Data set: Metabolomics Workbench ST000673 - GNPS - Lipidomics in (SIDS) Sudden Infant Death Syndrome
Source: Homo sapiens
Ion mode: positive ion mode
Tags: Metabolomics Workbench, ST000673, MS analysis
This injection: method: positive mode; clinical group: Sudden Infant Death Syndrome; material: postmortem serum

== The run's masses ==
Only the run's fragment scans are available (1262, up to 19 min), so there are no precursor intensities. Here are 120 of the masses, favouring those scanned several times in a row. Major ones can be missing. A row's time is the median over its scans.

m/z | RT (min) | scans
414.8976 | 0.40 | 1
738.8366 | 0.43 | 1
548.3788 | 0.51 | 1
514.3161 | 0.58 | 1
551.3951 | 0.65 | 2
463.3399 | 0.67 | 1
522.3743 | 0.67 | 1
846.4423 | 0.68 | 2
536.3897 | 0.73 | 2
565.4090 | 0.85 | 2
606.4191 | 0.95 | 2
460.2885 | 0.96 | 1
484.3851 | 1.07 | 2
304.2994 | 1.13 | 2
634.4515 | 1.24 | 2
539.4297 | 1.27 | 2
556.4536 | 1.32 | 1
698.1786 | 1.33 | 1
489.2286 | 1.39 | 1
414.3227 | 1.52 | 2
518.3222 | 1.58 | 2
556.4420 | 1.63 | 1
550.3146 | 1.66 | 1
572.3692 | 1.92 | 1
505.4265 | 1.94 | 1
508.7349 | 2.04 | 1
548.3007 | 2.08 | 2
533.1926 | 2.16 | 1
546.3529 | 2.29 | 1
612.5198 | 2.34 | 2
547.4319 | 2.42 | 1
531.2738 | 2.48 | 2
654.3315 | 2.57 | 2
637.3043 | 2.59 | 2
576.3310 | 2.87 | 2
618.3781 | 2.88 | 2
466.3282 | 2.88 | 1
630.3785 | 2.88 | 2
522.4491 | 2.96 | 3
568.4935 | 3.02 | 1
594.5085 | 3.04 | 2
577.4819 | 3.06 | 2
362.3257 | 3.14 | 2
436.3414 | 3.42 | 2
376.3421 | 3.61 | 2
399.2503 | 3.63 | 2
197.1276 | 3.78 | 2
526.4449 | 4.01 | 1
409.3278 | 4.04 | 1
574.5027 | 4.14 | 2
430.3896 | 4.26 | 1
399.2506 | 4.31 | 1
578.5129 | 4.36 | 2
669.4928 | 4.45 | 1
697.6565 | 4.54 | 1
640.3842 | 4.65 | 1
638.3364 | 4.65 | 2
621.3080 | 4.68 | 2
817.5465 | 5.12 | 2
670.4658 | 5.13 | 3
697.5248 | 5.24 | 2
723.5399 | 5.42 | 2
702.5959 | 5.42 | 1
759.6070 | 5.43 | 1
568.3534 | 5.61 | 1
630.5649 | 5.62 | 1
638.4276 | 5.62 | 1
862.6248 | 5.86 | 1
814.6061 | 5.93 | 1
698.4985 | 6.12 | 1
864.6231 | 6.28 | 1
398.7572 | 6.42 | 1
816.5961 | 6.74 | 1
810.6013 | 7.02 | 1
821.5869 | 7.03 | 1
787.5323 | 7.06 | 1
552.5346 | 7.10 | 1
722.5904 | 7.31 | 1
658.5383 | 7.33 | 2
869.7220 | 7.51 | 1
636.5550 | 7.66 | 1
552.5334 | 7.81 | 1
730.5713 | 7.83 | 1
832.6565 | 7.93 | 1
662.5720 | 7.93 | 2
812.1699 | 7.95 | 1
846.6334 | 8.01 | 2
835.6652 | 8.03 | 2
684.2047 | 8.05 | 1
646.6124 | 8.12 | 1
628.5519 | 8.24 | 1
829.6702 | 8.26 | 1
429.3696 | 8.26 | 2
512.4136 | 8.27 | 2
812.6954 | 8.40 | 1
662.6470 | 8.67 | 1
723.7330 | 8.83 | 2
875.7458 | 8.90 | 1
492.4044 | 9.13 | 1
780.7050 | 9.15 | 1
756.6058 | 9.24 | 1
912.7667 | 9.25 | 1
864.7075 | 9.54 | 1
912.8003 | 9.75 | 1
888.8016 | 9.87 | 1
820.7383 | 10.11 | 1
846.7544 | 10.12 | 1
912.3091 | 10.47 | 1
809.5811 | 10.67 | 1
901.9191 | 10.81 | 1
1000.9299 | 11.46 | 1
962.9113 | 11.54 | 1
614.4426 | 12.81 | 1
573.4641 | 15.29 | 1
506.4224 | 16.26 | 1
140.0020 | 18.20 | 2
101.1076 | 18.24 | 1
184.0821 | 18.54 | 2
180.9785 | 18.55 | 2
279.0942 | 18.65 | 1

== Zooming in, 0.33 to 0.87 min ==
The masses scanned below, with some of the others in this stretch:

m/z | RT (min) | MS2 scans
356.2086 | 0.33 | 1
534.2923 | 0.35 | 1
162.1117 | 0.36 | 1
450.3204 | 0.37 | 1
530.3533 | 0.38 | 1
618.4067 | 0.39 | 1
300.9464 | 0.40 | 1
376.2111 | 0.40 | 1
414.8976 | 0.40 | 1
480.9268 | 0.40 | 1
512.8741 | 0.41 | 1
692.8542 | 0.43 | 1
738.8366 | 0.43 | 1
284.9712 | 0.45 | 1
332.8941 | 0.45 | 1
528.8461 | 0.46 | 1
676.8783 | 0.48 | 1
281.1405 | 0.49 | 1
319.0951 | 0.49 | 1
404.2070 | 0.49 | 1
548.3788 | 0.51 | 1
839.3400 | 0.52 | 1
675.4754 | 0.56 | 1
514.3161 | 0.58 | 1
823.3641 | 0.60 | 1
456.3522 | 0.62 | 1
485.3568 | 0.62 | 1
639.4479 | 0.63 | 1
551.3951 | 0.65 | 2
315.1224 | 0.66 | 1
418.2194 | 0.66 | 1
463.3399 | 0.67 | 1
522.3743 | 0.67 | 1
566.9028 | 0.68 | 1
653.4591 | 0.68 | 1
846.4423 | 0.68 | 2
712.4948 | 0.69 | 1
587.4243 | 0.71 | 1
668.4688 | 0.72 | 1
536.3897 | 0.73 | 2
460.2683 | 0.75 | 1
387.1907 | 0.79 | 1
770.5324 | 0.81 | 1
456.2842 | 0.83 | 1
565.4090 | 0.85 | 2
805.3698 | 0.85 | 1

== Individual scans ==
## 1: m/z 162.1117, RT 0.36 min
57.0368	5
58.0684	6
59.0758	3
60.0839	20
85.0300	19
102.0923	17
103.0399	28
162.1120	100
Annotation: Tentative composition C7H16NO3+. A better scan would help confirm this.

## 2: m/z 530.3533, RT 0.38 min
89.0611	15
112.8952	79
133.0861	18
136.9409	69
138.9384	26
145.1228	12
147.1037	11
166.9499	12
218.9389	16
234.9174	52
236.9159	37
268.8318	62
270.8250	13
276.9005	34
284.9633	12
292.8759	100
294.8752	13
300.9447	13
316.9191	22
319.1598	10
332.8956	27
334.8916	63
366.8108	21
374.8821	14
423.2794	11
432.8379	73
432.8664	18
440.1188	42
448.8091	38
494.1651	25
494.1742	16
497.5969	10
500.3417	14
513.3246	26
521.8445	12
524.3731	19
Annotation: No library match. No confident formula. Precursor loses NH3 to 513.3246, CH2O to 500.3417. Fragments with one fitting formula: 89.0611 C4H9O2+. Commonly read as 89.0611 (polyethylene glycol unit), though other structures fit.

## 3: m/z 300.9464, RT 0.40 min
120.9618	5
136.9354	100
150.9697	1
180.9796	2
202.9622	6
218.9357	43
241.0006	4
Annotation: Reads as inorganic or metal-containing ion. Estimated probability 0.80.

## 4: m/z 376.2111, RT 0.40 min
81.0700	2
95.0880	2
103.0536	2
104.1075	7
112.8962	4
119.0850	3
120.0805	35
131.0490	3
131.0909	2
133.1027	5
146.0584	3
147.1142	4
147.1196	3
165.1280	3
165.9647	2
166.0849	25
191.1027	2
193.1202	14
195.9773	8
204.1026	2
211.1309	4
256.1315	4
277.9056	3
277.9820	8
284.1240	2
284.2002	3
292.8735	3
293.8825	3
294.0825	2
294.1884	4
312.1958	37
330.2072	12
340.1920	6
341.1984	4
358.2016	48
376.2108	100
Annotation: Ion C21H30NO5+, likely [M+H]+ of C21H29NO5; structure open. Estimated probability 0.82.
Peaks: m/z 376.2108 precursor | m/z 358.2016 C21H28NO4+ (H2O lost) | m/z 340.1920 C21H26NO3+ (2 H2O lost) | m/z 330.2072 C20H28NO3+ (CH2O2 lost) | m/z 312.1958 C20H26NO2+ (CH2O2 + H2O lost) | m/z 284.2002 C19H26NO+ (C2H4O4 lost) | m/z 204.1026 C12H14NO2+ | m/z 165.1280 C11H17O+ | m/z 131.0490 C9H7O+ | m/z 120.0805 C8H10N+ | m/z 119.0850 C9H11+ | m/z 104.1075 C5H14NO+ | m/z 81.0700 C6H9+

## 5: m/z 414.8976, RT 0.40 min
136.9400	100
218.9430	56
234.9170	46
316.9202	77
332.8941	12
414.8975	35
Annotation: Reads as inorganic or metal-containing ion. Estimated probability 0.80.

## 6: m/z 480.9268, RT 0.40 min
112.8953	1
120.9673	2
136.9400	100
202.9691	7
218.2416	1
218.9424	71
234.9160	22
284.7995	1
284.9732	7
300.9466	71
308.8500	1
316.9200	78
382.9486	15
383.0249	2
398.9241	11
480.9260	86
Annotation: Reads as inorganic or metal-containing ion. Estimated probability 0.80.

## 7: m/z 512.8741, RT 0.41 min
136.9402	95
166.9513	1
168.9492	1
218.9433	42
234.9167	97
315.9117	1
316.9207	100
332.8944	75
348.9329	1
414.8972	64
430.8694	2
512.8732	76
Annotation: Reads as inorganic or metal-containing ion. Estimated probability 0.80.

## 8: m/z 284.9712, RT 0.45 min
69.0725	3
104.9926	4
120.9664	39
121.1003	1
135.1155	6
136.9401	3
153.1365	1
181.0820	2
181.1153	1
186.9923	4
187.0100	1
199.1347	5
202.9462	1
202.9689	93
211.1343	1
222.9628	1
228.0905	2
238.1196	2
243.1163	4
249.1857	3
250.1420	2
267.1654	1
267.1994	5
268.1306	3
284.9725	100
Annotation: Reads as inorganic or metal-containing ion. Estimated probability 0.80.

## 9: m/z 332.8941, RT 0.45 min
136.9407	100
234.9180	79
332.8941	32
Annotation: Reads as inorganic or metal-containing ion. A better scan would help confirm this. Estimated probability 0.78.

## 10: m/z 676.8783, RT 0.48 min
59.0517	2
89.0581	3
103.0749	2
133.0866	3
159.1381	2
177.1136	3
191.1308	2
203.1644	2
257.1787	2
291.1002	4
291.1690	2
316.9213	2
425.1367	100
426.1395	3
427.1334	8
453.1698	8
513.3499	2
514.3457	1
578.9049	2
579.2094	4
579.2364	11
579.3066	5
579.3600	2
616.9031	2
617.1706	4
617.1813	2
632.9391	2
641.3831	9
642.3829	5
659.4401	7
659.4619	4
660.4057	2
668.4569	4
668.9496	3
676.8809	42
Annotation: Reads as inorganic or metal-containing ion. A better scan would help confirm this. Estimated probability 0.53.

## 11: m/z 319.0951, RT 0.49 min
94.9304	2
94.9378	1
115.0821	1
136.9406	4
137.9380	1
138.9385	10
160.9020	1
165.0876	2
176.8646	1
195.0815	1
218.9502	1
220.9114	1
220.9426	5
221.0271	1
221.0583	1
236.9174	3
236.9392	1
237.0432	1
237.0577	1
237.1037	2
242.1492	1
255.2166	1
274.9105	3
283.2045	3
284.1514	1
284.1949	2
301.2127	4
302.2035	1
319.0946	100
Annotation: Tentative composition C15H20KO5+. Another ion of the same compound would help confirm this.

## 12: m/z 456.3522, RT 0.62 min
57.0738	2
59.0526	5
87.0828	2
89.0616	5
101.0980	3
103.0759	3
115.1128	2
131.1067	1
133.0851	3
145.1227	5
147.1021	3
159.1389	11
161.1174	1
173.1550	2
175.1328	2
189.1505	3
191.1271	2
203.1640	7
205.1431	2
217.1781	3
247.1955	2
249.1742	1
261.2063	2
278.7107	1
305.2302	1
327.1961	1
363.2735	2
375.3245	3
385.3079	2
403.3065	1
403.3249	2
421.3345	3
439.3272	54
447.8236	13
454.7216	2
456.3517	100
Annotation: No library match. Ranked ion formulas (unconfirmed): C26H50NO3S+, score 0.20. Precursor loses NH3 to 439.3272. Fragments with one fitting formula: 159.1389 C9H19O2+.

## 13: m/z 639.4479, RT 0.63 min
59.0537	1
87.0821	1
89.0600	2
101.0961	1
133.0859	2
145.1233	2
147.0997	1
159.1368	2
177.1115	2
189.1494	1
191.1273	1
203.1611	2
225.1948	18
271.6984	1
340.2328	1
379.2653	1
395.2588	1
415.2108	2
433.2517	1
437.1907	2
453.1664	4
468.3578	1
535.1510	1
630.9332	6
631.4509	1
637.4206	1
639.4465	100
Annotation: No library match. No confident formula. Fragments with one fitting formula: 145.1233 C8H17O2+, 89.0600 C4H9O2+.

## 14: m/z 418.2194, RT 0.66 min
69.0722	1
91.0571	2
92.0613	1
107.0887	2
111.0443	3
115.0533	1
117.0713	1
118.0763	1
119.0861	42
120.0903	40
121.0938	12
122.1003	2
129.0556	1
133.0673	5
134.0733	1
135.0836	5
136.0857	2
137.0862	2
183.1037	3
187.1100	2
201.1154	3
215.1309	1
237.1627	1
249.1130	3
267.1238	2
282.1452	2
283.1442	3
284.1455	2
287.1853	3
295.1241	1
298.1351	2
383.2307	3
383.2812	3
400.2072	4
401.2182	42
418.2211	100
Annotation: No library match. No confident formula. Precursor loses H2O to 400.2072. Fragments with one fitting formula: 119.0861 C9H11+.

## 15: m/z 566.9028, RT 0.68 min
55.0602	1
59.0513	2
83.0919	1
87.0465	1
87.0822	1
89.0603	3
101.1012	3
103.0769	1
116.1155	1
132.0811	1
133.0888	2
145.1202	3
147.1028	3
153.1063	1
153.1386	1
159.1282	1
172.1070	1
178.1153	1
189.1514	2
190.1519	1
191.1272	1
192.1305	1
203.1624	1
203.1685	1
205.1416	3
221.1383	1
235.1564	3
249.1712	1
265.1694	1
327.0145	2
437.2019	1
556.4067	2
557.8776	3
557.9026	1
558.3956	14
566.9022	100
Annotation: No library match. No confident formula. Fragments with one fitting formula: 153.1386 C9H17N2+, 132.0811 C9H10N+, 89.0603 C4H9O2+. Commonly read as 89.0603 (polyethylene glycol unit), though other structures fit.

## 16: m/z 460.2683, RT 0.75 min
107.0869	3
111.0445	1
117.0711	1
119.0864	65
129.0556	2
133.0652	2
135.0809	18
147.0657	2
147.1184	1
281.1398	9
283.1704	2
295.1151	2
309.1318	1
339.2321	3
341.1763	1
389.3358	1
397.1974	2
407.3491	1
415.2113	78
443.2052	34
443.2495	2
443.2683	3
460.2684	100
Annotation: Tentative composition C26H38NO6+. Estimated probability 0.59.
Peaks: m/z 460.2684 precursor | m/z 415.2113 C24H31O6+ (C2H7N lost) | m/z 339.2321 C23H31O2+ | m/z 281.1398 C15H21O5+ | m/z 135.0809 C9H11O+ | m/z 119.0864 C9H11+

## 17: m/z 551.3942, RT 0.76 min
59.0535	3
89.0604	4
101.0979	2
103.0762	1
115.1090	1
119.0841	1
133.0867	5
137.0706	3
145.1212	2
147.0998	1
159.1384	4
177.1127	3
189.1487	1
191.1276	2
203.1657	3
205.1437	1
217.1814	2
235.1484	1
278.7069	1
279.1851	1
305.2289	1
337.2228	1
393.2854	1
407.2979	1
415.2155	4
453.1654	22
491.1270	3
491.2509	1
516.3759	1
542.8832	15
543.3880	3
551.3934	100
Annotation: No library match. No confident formula. Fragments with one fitting formula: 133.0867 C6H13O3+, 103.0762 C5H11O2+, 89.0604 C4H9O2+. Commonly read as 133.0867 (polyethylene glycol unit), 89.0604 (polyethylene glycol unit), though other structures fit.

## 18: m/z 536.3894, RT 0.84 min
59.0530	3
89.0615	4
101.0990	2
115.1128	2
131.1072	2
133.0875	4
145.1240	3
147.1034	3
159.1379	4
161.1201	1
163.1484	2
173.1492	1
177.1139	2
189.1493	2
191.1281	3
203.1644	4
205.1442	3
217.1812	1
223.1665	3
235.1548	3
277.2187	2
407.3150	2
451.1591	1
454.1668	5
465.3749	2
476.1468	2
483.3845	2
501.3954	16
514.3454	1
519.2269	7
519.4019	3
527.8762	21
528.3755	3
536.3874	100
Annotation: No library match. No confident formula. Fragments with one fitting formula: 163.1484 C12H19+, 115.1128 C7H15O+.

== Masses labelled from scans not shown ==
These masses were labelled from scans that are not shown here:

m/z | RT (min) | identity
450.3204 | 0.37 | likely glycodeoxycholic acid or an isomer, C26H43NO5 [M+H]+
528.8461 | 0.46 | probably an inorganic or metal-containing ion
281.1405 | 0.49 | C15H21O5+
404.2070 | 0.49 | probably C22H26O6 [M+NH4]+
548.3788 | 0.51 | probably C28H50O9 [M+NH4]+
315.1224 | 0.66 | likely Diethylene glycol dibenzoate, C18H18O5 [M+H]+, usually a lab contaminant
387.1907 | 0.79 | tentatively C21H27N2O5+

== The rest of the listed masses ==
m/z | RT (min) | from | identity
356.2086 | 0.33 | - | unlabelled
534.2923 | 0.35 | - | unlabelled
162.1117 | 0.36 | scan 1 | tentatively C7H16NO3+
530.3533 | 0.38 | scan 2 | unlabelled
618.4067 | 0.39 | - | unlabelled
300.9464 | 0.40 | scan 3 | probably an inorganic or metal-containing ion
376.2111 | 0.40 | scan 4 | probably C21H29NO5 [M+H]+
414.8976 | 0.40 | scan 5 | probably an inorganic or metal-containing ion
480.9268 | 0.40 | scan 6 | probably an inorganic or metal-containing ion
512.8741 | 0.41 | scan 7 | probably an inorganic or metal-containing ion
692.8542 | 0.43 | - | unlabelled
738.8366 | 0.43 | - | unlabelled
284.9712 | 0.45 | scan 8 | probably an inorganic or metal-containing ion
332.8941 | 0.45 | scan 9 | probably an inorganic or metal-containing ion
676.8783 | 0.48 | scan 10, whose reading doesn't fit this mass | unlabelled
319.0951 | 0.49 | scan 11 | tentatively C15H20KO5+
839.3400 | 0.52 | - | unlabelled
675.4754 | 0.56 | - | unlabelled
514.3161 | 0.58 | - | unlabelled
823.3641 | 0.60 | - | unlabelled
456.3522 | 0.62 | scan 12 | unlabelled
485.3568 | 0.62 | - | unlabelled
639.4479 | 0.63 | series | probably a PEG-type polymer or detergent, in a series with steps of C2H4O
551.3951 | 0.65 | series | probably a PEG-type polymer or detergent, in a series with steps of C2H4O
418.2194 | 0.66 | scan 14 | unlabelled
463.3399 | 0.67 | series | probably a PEG-type polymer or detergent, in a series with steps of C2H4O
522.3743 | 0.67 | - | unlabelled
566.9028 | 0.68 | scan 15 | unlabelled
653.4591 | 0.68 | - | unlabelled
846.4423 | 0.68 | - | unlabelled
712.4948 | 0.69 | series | probably a PEG-type polymer or detergent, in a series with steps of C2H4O
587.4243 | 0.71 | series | probably a PEG-type polymer or detergent, in a series with steps of C2H4O
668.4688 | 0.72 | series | probably a PEG-type polymer or detergent, in a series with steps of C2H4O
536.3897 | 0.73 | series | probably a PEG-type polymer or detergent, in a series with steps of C2H4O
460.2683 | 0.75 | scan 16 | tentatively C26H38NO6+
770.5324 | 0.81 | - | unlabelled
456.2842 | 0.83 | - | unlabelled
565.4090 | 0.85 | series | probably a PEG-type polymer or detergent, in a series with steps of C2H4O
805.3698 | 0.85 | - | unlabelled